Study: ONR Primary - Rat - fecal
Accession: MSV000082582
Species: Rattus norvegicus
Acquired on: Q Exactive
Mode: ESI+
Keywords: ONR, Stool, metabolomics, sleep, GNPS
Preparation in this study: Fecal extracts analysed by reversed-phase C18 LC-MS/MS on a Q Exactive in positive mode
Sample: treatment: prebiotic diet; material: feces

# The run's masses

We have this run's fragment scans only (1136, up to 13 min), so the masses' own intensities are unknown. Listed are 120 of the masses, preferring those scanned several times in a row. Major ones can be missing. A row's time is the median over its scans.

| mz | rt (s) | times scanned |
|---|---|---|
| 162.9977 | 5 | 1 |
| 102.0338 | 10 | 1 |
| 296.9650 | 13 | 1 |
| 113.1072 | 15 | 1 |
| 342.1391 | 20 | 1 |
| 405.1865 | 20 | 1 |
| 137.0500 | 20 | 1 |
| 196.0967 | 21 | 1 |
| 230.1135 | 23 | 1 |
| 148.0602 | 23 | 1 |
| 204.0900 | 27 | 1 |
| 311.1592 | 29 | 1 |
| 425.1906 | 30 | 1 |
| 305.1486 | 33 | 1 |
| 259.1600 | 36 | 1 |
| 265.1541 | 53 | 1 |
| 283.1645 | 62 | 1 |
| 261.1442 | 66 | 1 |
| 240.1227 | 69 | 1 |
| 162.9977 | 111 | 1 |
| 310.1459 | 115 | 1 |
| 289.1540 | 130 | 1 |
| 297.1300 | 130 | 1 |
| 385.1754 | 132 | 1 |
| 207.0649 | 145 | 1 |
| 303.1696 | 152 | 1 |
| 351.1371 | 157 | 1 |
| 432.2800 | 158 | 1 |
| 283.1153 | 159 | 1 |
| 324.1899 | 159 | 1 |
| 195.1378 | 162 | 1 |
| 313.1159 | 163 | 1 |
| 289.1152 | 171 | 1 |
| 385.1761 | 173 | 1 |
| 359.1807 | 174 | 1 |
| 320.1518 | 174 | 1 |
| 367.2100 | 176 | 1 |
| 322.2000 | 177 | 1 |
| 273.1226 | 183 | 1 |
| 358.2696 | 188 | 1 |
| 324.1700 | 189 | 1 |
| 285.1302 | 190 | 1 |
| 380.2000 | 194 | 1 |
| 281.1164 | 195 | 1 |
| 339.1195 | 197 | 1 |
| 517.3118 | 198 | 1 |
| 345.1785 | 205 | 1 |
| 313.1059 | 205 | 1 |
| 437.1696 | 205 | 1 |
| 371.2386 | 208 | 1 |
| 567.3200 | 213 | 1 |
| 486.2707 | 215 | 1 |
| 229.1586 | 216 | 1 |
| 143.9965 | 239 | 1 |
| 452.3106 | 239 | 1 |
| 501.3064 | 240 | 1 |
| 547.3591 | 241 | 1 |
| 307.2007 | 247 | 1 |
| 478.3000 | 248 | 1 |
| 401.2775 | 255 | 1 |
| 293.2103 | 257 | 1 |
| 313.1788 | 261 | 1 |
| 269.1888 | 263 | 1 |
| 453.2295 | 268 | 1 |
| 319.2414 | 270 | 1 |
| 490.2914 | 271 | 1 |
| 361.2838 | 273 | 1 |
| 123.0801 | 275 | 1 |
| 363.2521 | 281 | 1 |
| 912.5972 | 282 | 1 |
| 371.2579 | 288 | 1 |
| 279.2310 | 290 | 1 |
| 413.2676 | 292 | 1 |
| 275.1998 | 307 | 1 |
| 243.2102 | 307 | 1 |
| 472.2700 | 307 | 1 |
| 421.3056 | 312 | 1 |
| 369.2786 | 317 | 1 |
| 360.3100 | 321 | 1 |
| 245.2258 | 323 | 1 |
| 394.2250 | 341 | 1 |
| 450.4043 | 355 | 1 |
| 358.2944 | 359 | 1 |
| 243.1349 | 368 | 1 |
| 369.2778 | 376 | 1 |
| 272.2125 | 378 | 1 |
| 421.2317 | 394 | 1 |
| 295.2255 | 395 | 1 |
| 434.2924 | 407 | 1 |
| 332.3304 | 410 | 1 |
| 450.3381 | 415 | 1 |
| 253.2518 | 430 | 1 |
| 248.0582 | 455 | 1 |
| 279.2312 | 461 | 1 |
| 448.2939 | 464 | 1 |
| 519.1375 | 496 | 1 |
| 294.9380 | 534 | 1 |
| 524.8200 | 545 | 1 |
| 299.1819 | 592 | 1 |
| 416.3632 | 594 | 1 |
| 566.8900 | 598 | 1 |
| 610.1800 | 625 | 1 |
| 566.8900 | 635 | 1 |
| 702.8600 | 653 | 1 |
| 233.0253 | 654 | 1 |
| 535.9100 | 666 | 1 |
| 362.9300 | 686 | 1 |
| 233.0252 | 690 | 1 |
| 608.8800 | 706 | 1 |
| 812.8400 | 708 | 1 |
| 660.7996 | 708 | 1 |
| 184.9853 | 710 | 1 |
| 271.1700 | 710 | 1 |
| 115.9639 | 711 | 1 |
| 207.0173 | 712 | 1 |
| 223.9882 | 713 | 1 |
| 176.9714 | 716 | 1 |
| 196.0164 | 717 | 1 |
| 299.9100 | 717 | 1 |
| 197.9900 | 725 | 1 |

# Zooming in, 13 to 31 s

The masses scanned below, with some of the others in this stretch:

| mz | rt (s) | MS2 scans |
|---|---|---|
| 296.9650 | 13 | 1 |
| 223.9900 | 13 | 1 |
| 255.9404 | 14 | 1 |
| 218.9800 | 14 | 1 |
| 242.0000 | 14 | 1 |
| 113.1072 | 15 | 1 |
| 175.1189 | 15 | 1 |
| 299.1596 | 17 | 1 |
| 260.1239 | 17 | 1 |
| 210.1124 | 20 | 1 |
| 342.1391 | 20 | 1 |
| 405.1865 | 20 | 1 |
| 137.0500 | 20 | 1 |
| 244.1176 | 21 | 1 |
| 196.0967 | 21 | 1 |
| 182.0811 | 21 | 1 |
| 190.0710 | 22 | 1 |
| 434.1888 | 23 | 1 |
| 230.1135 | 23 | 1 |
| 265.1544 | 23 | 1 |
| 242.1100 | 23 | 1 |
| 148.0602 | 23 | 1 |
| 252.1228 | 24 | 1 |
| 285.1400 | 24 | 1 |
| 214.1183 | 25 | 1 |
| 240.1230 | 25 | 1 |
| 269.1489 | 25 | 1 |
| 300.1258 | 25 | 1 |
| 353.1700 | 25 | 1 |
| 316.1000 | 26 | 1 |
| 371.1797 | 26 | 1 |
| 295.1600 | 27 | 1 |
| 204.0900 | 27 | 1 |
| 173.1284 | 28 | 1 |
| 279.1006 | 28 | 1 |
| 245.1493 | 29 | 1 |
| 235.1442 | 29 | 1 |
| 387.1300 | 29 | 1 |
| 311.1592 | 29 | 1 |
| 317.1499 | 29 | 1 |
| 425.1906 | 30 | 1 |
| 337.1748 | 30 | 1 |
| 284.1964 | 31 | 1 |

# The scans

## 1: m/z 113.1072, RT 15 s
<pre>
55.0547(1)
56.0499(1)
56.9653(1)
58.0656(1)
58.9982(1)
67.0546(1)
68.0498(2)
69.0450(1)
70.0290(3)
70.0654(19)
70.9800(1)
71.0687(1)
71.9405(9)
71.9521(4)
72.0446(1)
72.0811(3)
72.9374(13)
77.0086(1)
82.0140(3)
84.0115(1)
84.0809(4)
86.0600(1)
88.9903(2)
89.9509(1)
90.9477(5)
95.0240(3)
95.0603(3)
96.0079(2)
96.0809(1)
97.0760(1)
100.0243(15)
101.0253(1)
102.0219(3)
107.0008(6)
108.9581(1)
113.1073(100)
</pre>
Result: C6H13N2+; most likely C6H12N2 as [M+H]+. No structure assigned.

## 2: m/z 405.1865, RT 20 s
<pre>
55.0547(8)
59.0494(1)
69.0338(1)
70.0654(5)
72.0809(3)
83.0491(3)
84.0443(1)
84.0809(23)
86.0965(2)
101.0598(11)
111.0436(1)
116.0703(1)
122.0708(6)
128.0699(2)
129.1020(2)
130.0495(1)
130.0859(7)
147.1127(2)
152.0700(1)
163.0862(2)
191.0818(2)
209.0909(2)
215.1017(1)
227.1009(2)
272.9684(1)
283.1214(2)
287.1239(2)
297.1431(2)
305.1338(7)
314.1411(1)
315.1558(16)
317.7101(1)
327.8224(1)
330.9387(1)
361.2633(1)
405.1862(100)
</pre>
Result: Small ions: 147.1127 C6H15N2O2+, 130.0495 C5H8NO3+, 122.0708 C6H8N3+, 116.0703 C5H10NO2+, 101.0598 C5H9O2+, 86.0965 C5H12N+, 84.0809 C5H10N+, 84.0443 C4H6NO+, 83.0491 C5H7O+, 72.0809 C4H10N+, 70.0654 C4H8N+, 69.0338 C4H5O+, 59.0494 C3H7O+, 55.0547 C4H7+. No formula scored well. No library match.

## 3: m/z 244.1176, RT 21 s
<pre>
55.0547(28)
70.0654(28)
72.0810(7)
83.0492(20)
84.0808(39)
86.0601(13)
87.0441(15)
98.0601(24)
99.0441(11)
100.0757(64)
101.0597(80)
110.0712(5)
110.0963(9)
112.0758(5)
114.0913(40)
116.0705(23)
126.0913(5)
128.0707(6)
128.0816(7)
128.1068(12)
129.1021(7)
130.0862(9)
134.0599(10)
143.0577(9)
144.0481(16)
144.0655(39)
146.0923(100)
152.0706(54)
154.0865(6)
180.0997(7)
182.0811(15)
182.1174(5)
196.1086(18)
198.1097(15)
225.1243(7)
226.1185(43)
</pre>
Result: C11H18NO5+; most likely C11H17NO5 as [M+H]+. No structure assigned. Estimated probability 0.81. Class: Carboxylic acids and derivatives.
Structure candidates for C11H17NO5 [M+H]+, most likely first: 2-(cyclobutanecarbonylamino)hexanedioic acid, O=C(O)CCCC(NC(=O)C1CCC1)C(=O)O: 32%; 2-(3-methylbut-2-enoylamino)hexanedioic acid, CC(C)=CC(=O)NC(CCCC(=O)O)C(=O)O: 6%; not listed: 62%
Assigned peaks: 182.1174 = C10H16NO2+ loss of CH2O3; 182.0811 = C9H12NO3+ loss of C2H6O2; 154.0865 = C8H12NO2+ loss of C3H6O3; 152.0706 = C8H10NO2+ loss of C3H8O3; 144.0655 = C6H10NO3+; 134.0599 = C8H8NO+; 130.0862 = C6H12NO2+; 128.1068 = C7H14NO+; 128.0707 = C6H10NO2+; 126.0913 = C7H12NO+; 116.0705 = C5H10NO2+; 114.0913 = C6H12NO+; 112.0758 = C6H10NO+; 110.0963 = C7H12N+; 101.0597 = C5H9O2+; 100.0757 = C5H10NO+; 99.0441 = C5H7O2+; 98.0601 = C5H8NO+; 87.0441 = C4H7O2+; 86.0601 = C4H8NO+; 84.0808 = C5H10N+; 83.0492 = C5H7O+; 72.0810 = C4H10N+; 70.0654 = C4H8N+; 55.0547 = C4H7+

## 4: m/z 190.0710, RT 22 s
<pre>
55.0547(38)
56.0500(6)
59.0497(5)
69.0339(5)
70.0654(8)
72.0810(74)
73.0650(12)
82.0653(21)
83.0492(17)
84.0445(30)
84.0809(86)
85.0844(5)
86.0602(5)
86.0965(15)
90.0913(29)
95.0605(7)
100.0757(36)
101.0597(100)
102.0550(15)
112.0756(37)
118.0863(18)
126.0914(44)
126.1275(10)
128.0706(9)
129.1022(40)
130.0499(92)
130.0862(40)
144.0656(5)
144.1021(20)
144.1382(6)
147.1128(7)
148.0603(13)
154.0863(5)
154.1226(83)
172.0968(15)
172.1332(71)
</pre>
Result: Tentatively N-acetyl-dl-glutamic acid, CC(=O)NC(CCC(=O)O)C(=O)O or a related isomer (C7H11NO5, [M+H]+). Estimated probability 0.60. Class: Carboxylic acids and derivatives.
Structure candidates for C7H11NO5 [M+H]+, most likely first: N-acetyl-dl-glutamic acid, CC(=O)NC(CCC(=O)O)C(=O)O: 46%; not listed: 54%
Assigned peaks: 148.0603 = C5H10NO4+ loss of C2H2O; 144.0656 = C6H10NO3+ loss of CH2O2; 130.0499 = C5H8NO3+ loss of C2H4O2; 128.0706 = C6H10NO2+ loss of CH2O3; 118.0863 = C5H12NO2+ loss of C2O3; 112.0756 = C6H10NO+ loss of CH2O4; 102.0550 = C4H8NO2+ loss of C3H4O3; 101.0597 = C5H9O2+ loss of C2H3NO3; 100.0757 = C5H10NO+ loss of C2H2O4; 90.0913 = C4H12NO+ loss of C3O4; 86.0602 = C4H8NO+; 84.0809 = C5H10N+; 84.0445 = C4H6NO+; 83.0492 = C5H7O+; 82.0653 = C5H8N+; 73.0650 = C4H9O+; 72.0810 = C4H10N+; 70.0654 = C4H8N+; 69.0339 = C4H5O+; 59.0497 = C3H7O+; 56.0500 = C3H6N+; 55.0547 = C4H7+

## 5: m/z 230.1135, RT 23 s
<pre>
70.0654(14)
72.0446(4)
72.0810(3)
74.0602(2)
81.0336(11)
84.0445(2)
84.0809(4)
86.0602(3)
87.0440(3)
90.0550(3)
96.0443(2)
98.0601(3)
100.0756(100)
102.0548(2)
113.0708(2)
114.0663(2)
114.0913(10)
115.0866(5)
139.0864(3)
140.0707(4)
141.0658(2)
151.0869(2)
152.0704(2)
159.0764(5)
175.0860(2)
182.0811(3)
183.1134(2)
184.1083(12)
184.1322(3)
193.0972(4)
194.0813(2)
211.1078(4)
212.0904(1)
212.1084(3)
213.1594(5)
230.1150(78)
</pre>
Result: The ion is C9H16N3O4+. Estimated probability 0.92.
Assigned peaks: 230.1150 = C9H16N3O4+ (precursor); 184.1083 = C8H14N3O2+ loss of CH2O2; 159.0764 = C6H11N2O3+ loss of C3H5NO; 115.0866 = C5H11N2O+; 114.0913 = C6H12NO+; 100.0756 = C5H10NO+; 84.0809 = C5H10N+; 81.0336 = C5H5O+; 70.0654 = C4H8N+

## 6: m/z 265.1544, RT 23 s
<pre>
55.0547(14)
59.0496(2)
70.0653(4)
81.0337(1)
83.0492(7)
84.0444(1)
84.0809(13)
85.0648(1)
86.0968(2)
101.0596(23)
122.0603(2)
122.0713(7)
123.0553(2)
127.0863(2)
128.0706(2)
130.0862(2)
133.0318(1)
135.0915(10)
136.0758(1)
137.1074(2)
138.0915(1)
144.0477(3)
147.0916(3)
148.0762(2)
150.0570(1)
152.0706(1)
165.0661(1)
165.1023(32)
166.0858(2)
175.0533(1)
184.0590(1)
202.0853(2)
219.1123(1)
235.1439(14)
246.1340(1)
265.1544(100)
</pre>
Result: The ion is C14H21N2O3+. This ion alone may not settle the call. Estimated probability 0.97.
Assigned peaks: 265.1544 = C14H21N2O3+ (precursor); 235.1439 = C13H19N2O2+ loss of CH2O; 202.0853 = C12H12NO2+; 166.0858 = C9H12NO2+ loss of C5H9NO; 165.1023 = C9H13N2O+; 148.0762 = C9H10NO+; 147.0916 = C9H11N2+; 137.1074 = C8H13N2+; 135.0915 = C8H11N2+; 130.0862 = C6H12NO2+; 128.0706 = C6H10NO2+; 127.0863 = C6H11N2O+; 123.0553 = C6H7N2O+; 122.0603 = C7H8NO+; 101.0596 = C5H9O2+; 86.0968 = C5H12N+; 84.0809 = C5H10N+; 83.0492 = C5H7O+; 70.0653 = C4H8N+; 59.0496 = C3H7O+; 55.0547 = C4H7+

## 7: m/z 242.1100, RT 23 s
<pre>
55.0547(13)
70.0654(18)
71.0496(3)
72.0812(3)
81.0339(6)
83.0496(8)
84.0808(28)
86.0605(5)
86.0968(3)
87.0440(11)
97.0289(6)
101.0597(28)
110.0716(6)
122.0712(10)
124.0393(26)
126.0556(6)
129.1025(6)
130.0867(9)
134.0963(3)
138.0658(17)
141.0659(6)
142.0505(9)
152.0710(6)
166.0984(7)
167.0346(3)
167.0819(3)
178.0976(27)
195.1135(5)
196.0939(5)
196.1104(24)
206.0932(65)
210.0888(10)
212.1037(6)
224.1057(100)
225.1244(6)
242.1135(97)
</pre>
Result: Small ions: 130.0867 C6H12NO2+, 129.1025 C6H13N2O+, 101.0597 C5H9O2+, 87.0440 C4H7O2+, 86.0605 C4H8NO+, 84.0808 C5H10N+, 83.0496 C5H7O+, 70.0654 C4H8N+, 55.0547 C4H7+. No formula scored well. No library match.

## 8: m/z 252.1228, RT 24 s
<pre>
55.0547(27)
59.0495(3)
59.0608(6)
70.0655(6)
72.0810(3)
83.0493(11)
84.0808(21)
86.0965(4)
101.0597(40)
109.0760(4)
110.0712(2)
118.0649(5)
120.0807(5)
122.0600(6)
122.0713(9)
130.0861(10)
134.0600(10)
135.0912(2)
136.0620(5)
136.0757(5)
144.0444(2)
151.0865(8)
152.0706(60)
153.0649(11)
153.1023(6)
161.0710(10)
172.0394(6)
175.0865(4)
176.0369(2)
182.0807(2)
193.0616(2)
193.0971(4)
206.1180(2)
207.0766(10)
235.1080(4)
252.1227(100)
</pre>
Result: The ion is C13H18NO4+. Estimated probability 0.99.
Assigned peaks: 252.1227 = C13H18NO4+ (precursor); 172.0394 = C10H6NO2+; 152.0706 = C8H10NO2+; 136.0757 = C8H10NO+; 134.0600 = C8H8NO+; 130.0861 = C6H12NO2+; 122.0600 = C7H8NO+; 120.0807 = C8H10N+; 118.0649 = C8H8N+; 101.0597 = C5H9O2+; 86.0965 = C5H12N+; 84.0808 = C5H10N+; 83.0493 = C5H7O+; 72.0810 = C4H10N+; 70.0655 = C4H8N+; 59.0495 = C3H7O+; 55.0547 = C4H7+

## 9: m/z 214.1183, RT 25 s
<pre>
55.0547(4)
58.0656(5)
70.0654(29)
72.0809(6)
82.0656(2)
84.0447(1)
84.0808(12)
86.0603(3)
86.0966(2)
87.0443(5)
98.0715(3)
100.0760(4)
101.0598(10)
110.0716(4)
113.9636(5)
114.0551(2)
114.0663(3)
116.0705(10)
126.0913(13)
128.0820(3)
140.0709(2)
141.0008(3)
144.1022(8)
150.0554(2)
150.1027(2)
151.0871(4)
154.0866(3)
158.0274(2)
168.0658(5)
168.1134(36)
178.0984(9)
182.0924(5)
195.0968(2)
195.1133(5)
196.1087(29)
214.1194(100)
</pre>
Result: C9H16N3O3+; most likely C9H15N3O3 as [M+H]+. No structure assigned. Estimated probability 0.88.
Structure candidates for C9H15N3O3 [M+H]+, most likely first: CC(C)C(NC(=O)C=CC(=N)N)C(=O)O (in silico): 8%; CC(CO)NC(Cc1cnc[nH]1)C(=O)O: 3%; not listed: 89%
Assigned peaks: 214.1194 = C9H16N3O3+ (precursor); 196.1087 = C9H14N3O2+ loss of H2O; 182.0924 = C8H12N3O2+ loss of CH4O; 178.0984 = C9H12N3O+ loss of 2 H2O; 168.1134 = C8H14N3O+ loss of CH2O2; 168.0658 = C8H10NO3+ loss of CH6N2; 154.0866 = C8H12NO2+ loss of CH4N2O; 151.0871 = C8H11N2O+ loss of CH5NO2; 150.1027 = C8H12N3+ loss of CH2O2 + H2O; 150.0554 = C8H8NO2+; 144.1022 = C7H14NO2+ loss of C2H2N2O; 140.0709 = C7H10NO2+ loss of C2H6N2O; 128.0820 = C5H10N3O+ loss of C4H6O2; 126.0913 = C7H12NO+ loss of C2H4N2O2; 116.0705 = C5H10NO2+ loss of C4H6N2O; 114.0663 = C4H8N3O+; 114.0551 = C5H8NO2+; 110.0716 = C5H8N3+; 101.0598 = C5H9O2+; 100.0760 = C5H10NO+; 98.0715 = C4H8N3+; 87.0443 = C4H7O2+; 86.0966 = C5H12N+; 86.0603 = C4H8NO+; 84.0808 = C5H10N+; 84.0447 = C4H6NO+; 82.0656 = C5H8N+; 72.0809 = C4H10N+; 70.0654 = C4H8N+; 58.0656 = C3H8N+; 55.0547 = C4H7+

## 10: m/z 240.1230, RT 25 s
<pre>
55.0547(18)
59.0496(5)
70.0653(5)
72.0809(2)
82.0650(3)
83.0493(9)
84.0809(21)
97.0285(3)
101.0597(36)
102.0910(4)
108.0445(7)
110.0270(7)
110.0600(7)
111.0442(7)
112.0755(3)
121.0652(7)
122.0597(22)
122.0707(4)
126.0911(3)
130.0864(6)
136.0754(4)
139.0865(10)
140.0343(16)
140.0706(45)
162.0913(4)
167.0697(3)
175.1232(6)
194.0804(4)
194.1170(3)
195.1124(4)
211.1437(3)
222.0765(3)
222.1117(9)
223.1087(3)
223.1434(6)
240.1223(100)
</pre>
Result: C12H18NO4+; most likely C12H17NO4 as [M+H]+. No structure assigned. This scan alone may not settle the call. Estimated probability 0.75.
Assigned peaks: 240.1223 = C12H18NO4+ (precursor); 222.1117 = C12H16NO3+ loss of H2O; 194.1170 = C11H16NO2+ loss of CH2O2; 194.0804 = C10H12NO3+ loss of C2H6O; 167.0697 = C9H11O3+ loss of C3H7NO; 162.0913 = C10H12NO+ loss of C2H6O3; 140.0706 = C7H10NO2+; 140.0343 = C6H6NO3+; 136.0754 = C8H10NO+; 130.0864 = C6H12NO2+; 126.0911 = C7H12NO+; 122.0597 = C7H8NO+; 121.0652 = C8H9O+; 112.0755 = C6H10NO+; 111.0442 = C6H7O2+; 110.0600 = C6H8NO+; 108.0445 = C6H6NO+; 102.0910 = C5H12NO+; 101.0597 = C5H9O2+; 97.0285 = C5H5O2+; 84.0809 = C5H10N+; 83.0493 = C5H7O+; 82.0650 = C5H8N+; 70.0653 = C4H8N+; 59.0496 = C3H7O+; 55.0547 = C4H7+

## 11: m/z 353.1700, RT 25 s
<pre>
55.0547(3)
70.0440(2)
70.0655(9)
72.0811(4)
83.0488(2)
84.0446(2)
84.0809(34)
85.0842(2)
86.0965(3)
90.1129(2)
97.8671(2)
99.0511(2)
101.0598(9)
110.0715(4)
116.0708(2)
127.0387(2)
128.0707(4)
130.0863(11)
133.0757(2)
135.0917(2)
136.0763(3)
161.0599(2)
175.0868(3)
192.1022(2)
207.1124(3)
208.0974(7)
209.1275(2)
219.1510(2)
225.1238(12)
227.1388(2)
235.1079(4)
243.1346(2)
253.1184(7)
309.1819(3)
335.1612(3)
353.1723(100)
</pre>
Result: Ion formula probably C17H25N2O6+. Estimated probability 0.53.
Assigned peaks: 353.1723 = C17H25N2O6+ (precursor); 335.1612 = C17H23N2O5+ loss of H2O; 309.1819 = C16H25N2O4+ loss of CO2; 253.1184 = C12H17N2O4+; 243.1346 = C11H19N2O4+; 235.1079 = C12H15N2O3+; 227.1388 = C11H19N2O3+; 225.1238 = C11H17N2O3+; 209.1275 = C11H17N2O2+; 208.0974 = C11H14NO3+; 207.1124 = C11H15N2O2+; 192.1022 = C11H14NO2+; 175.0868 = C10H11N2O+; 161.0599 = C10H9O2+; 136.0763 = C8H10NO+; 135.0917 = C8H11N2+; 133.0757 = C8H9N2+; 130.0863 = C6H12NO2+; 128.0707 = C6H10NO2+; 127.0387 = C6H7O3+; 116.0708 = C5H10NO2+; 101.0598 = C5H9O2+; 86.0965 = C5H12N+; 84.0809 = C5H10N+; 84.0446 = C4H6NO+; 83.0488 = C5H7O+; 72.0811 = C4H10N+; 70.0655 = C4H8N+; 55.0547 = C4H7+

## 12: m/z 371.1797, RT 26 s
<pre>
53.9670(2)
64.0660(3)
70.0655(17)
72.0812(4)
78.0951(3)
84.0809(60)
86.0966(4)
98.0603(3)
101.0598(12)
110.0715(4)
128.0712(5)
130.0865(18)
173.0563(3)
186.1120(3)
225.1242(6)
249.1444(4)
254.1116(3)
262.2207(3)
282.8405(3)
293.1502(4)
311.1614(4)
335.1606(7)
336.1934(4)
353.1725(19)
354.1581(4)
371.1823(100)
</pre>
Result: Precursor loses 2 H2O to 335.1606. Small ions: 130.0865 C6H12NO2+, 128.0712 C6H10NO2+, 101.0598 C5H9O2+, 98.0603 C5H8NO+, 86.0966 C5H12N+, 84.0809 C5H10N+, 72.0812 C4H10N+, 70.0655 C4H8N+. No formula scored well. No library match.

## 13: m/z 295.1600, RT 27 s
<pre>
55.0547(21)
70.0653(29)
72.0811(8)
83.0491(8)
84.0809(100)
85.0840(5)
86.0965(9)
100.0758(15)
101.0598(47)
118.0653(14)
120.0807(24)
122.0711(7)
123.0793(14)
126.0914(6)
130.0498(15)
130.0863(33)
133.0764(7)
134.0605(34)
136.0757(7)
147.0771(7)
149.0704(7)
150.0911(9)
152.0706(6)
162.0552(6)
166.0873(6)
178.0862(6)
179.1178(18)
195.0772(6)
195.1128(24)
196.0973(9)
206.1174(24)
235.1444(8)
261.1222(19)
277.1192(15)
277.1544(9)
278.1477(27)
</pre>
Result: Small ions: 136.0757 C8H10NO+, 133.0764 C8H9N2+, 130.0863 C6H12NO2+, 130.0498 C5H8NO3+, 126.0914 C7H12NO+, 122.0711 C6H8N3+, 120.0807 C8H10N+, 118.0653 C8H8N+, 100.0758 C5H10NO+, 86.0965 C5H12N+, 84.0809 C5H10N+, 83.0491 C5H7O+, 72.0811 C4H10N+, 70.0653 C4H8N+, 55.0547 C4H7+. No formula scored well. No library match.

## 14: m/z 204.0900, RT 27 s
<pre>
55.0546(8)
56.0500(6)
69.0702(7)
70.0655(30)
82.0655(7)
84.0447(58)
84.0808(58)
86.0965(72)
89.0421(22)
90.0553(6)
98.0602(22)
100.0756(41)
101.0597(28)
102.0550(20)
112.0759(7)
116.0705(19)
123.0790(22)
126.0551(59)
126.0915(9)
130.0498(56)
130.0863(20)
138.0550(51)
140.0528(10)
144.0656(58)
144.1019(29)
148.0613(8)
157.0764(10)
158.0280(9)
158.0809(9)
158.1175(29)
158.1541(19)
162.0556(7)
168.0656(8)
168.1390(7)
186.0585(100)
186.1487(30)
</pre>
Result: Small ions: 157.0764 C10H9N2+, 138.0550 C7H8NO2+, 126.0915 C7H12NO+, 112.0759 C6H10NO+, 100.0756 C5H10NO+, 98.0602 C5H8NO+, 86.0965 C5H12N+, 84.0808 C5H10N+, 84.0447 C4H6NO+, 82.0655 C5H8N+, 70.0655 C4H8N+, 69.0702 C5H9+, 56.0500 C3H6N+, 55.0546 C4H7+. No formula scored well. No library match.

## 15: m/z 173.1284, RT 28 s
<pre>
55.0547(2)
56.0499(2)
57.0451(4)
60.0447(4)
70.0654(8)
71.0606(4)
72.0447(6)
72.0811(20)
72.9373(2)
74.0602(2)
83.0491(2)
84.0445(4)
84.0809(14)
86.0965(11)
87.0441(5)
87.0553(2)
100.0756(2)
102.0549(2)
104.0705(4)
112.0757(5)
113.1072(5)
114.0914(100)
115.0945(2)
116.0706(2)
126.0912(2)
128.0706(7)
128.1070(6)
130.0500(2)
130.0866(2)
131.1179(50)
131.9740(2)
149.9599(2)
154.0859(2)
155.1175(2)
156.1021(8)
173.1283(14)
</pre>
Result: [M+H]+ of N-(4-acetamidobutyl)acetamide (C8H16N2O2); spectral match. CC(=O)NCCCCNC(C)=O. Belongs to Organic acids and derivatives > Carboxylic acids and derivatives.
Assigned peaks: 173.1283 = C8H17N2O2+ (precursor); 131.1179 = C6H15N2O+ loss of C2H2O; 128.1070 = C7H14NO+ loss of CH3NO; 128.0706 = C6H10NO2+ loss of C2H7N; 126.0912 = C7H12NO+ loss of CH5NO; 114.0914 = C6H12NO+ (*CCCCNC(C)=O); 113.1072 = C6H13N2+ loss of C2H4O2; 112.0757 = C6H10NO+ loss of C2H7NO; 104.0705 = C4H10NO2+ loss of C4H7N; 100.0756 = C5H10NO+ (*CCCNC(C)=O); 87.0553 = C3H7N2O+ loss of C5H10O; 87.0441 = C4H7O2+ loss of C4H10N2; 86.0965 = C5H12N+ loss of C3H5NO2; 84.0809 = C5H10N+ loss of C3H7NO2; 74.0602 = C3H8NO+ loss of C5H9NO; 72.0811 = C4H10N+; 72.0447 = C3H6NO+; 71.0606 = C3H7N2+; 70.0654 = C4H8N+; 60.0447 = C2H6NO+; 57.0451 = C2H5N2+; 56.0499 = C3H6N+

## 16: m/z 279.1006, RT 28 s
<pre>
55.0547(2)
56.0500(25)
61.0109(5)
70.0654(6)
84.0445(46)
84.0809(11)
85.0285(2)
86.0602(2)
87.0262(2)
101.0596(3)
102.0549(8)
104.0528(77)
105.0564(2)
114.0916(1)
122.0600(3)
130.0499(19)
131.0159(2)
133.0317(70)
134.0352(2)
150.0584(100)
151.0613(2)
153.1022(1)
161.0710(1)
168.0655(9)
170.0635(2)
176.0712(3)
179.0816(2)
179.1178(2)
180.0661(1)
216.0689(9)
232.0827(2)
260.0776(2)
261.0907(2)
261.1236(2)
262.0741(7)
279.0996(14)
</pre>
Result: C10H18N2O5S, seen as [M+H]+. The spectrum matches gamma-Glutamylmethionine, C(=O)(CCC(N)C(=O)O)NC(CCSC)C(=O)O (MSI level 2). Class: Organic acids and derivatives > Carboxylic acids and derivatives.
Assigned peaks: 279.0996 = C10H19N2O5S+ (precursor); 262.0741 = C10H16NO5S+ loss of NH3; 261.0907 = C10H17N2O4S+ loss of H2O; 216.0689 = C9H14NO3S+ loss of CH5NO2; 170.0635 = C8H12NOS+; 168.0655 = C8H10NO3+; 150.0584 = C5H12NO2S+ (*NC(CCSC)C(=O)O); 133.0317 = C5H9O2S+ (*C(CCSC)C(=O)O); 131.0159 = C5H7O2S+; 130.0499 = C5H8NO3+ (*C(=O)CCC(N)C(=O)O); 122.0600 = C7H8NO+; 104.0528 = C4H10NS+; 102.0549 = C4H8NO2+ (*CCC(N)C(=O)O); 87.0262 = C4H7S+; 86.0602 = C4H8NO+; 85.0285 = C4H5O2+; 84.0445 = C4H6NO+; 61.0109 = C2H5S+; 56.0500 = C3H6N+

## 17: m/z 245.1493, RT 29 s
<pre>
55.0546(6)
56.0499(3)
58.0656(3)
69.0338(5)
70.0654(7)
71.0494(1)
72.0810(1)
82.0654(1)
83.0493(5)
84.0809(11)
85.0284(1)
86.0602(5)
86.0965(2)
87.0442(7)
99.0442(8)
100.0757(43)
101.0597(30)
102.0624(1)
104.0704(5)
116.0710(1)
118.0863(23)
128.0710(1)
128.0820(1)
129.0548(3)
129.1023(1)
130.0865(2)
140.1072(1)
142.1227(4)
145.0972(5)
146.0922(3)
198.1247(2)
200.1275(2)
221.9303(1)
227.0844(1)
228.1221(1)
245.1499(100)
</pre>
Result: C11H21N2O4+; most likely C11H20N2O4 as [M+H]+. No structure assigned. Estimated probability 0.73.
Assigned peaks: 245.1499 = C11H21N2O4+ (precursor); 145.0972 = C6H13N2O2+; 142.1227 = C8H16NO+; 129.0548 = C6H9O3+; 118.0863 = C5H12NO2+; 104.0704 = C4H10NO2+; 101.0597 = C5H9O2+; 100.0757 = C5H10NO+; 99.0442 = C5H7O2+; 87.0442 = C4H7O2+; 86.0602 = C4H8NO+; 84.0809 = C5H10N+; 83.0493 = C5H7O+; 70.0654 = C4H8N+; 69.0338 = C4H5O+; 58.0656 = C3H8N+; 56.0499 = C3H6N+; 55.0546 = C4H7+

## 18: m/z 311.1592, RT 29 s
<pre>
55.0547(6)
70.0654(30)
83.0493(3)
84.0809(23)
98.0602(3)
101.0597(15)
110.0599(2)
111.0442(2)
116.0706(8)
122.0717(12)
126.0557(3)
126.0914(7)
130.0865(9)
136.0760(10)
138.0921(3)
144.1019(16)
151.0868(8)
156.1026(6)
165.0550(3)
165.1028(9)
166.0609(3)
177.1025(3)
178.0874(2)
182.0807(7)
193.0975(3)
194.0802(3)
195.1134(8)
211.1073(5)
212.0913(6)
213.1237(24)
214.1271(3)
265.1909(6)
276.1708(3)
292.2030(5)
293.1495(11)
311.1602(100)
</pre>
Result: C15H23N2O5+; most likely C15H22N2O5 as [M+H]+. No structure assigned. Estimated probability 0.75.
Structure candidates for C15H22N2O5 [M+H]+, most likely first: NCCCCC(NC(Cc1ccc(O)cc1)C(=O)O)C(=O)O: 11%; not listed: 89%
Assigned peaks: 311.1602 = C15H23N2O5+ (precursor); 293.1495 = C15H21N2O4+ loss of H2O; 213.1237 = C10H17N2O3+ loss of C5H6O2; 212.0913 = C10H14NO4+ loss of C5H9NO; 211.1073 = C10H15N2O3+; 195.1134 = C10H15N2O2+; 194.0802 = C10H12NO3+; 193.0975 = C10H13N2O2+; 182.0807 = C9H12NO3+; 177.1025 = C10H13N2O+; 165.1028 = C9H13N2O+; 165.0550 = C9H9O3+; 156.1026 = C8H14NO2+; 151.0868 = C8H11N2O+; 144.1019 = C7H14NO2+; 138.0921 = C8H12NO+; 136.0760 = C8H10NO+; 130.0865 = C6H12NO2+; 126.0914 = C7H12NO+; 126.0557 = C6H8NO2+; 122.0717 = C8H10O+•; 116.0706 = C5H10NO2+; 111.0442 = C6H7O2+; 110.0599 = C6H8NO+; 101.0597 = C5H9O2+; 98.0602 = C5H8NO+; 84.0809 = C5H10N+; 83.0493 = C5H7O+; 70.0654 = C4H8N+; 55.0547 = C4H7+

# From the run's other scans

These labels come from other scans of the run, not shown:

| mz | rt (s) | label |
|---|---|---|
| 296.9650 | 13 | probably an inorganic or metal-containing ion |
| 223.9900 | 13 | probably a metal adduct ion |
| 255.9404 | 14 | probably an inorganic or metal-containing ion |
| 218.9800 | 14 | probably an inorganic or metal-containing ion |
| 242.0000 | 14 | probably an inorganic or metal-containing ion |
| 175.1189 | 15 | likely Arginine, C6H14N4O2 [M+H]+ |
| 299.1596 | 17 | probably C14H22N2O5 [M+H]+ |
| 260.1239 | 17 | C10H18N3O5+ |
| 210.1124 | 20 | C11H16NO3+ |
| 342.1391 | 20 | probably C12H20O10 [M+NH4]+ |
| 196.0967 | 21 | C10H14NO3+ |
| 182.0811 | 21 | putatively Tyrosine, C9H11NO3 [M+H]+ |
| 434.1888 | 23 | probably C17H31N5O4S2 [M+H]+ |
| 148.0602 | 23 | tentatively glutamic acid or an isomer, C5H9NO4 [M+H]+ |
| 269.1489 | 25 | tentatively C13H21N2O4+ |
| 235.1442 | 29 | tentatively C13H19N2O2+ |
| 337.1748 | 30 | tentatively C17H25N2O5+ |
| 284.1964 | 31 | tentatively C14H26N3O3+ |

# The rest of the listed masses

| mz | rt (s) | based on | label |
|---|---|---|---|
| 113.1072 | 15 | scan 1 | probably C6H12N2 [M+H]+ |
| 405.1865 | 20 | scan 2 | not assigned |
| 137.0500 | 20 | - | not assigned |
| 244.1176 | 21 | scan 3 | probably C11H17NO5 [M+H]+ |
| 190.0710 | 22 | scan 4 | tentatively N-acetyl-dl-glutamic acid or an isomer, C7H11NO5 [M+H]+ |
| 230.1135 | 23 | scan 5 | C9H16N3O4+ |
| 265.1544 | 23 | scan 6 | probably C14H21N2O3+ |
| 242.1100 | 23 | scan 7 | not assigned |
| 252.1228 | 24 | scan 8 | C13H18NO4+ |
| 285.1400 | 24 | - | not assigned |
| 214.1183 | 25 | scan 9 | probably C9H15N3O3 [M+H]+ |
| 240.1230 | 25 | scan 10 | probably C12H17NO4 [M+H]+ |
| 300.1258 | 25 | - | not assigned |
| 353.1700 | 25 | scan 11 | tentatively C17H25N2O6+ |
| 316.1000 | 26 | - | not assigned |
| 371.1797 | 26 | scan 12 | not assigned |
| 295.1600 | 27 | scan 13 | not assigned |
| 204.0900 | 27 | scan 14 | not assigned |
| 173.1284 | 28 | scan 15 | putatively N-(4-acetamidobutyl)acetamide, C8H16N2O2 [M+H]+ |
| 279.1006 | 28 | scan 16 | putatively gamma-Glutamylmethionine, C10H18N2O5S [M+H]+ |
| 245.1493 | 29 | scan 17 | probably C11H20N2O4 [M+H]+ |
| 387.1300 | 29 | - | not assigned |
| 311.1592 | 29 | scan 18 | probably C15H22N2O5 [M+H]+ |
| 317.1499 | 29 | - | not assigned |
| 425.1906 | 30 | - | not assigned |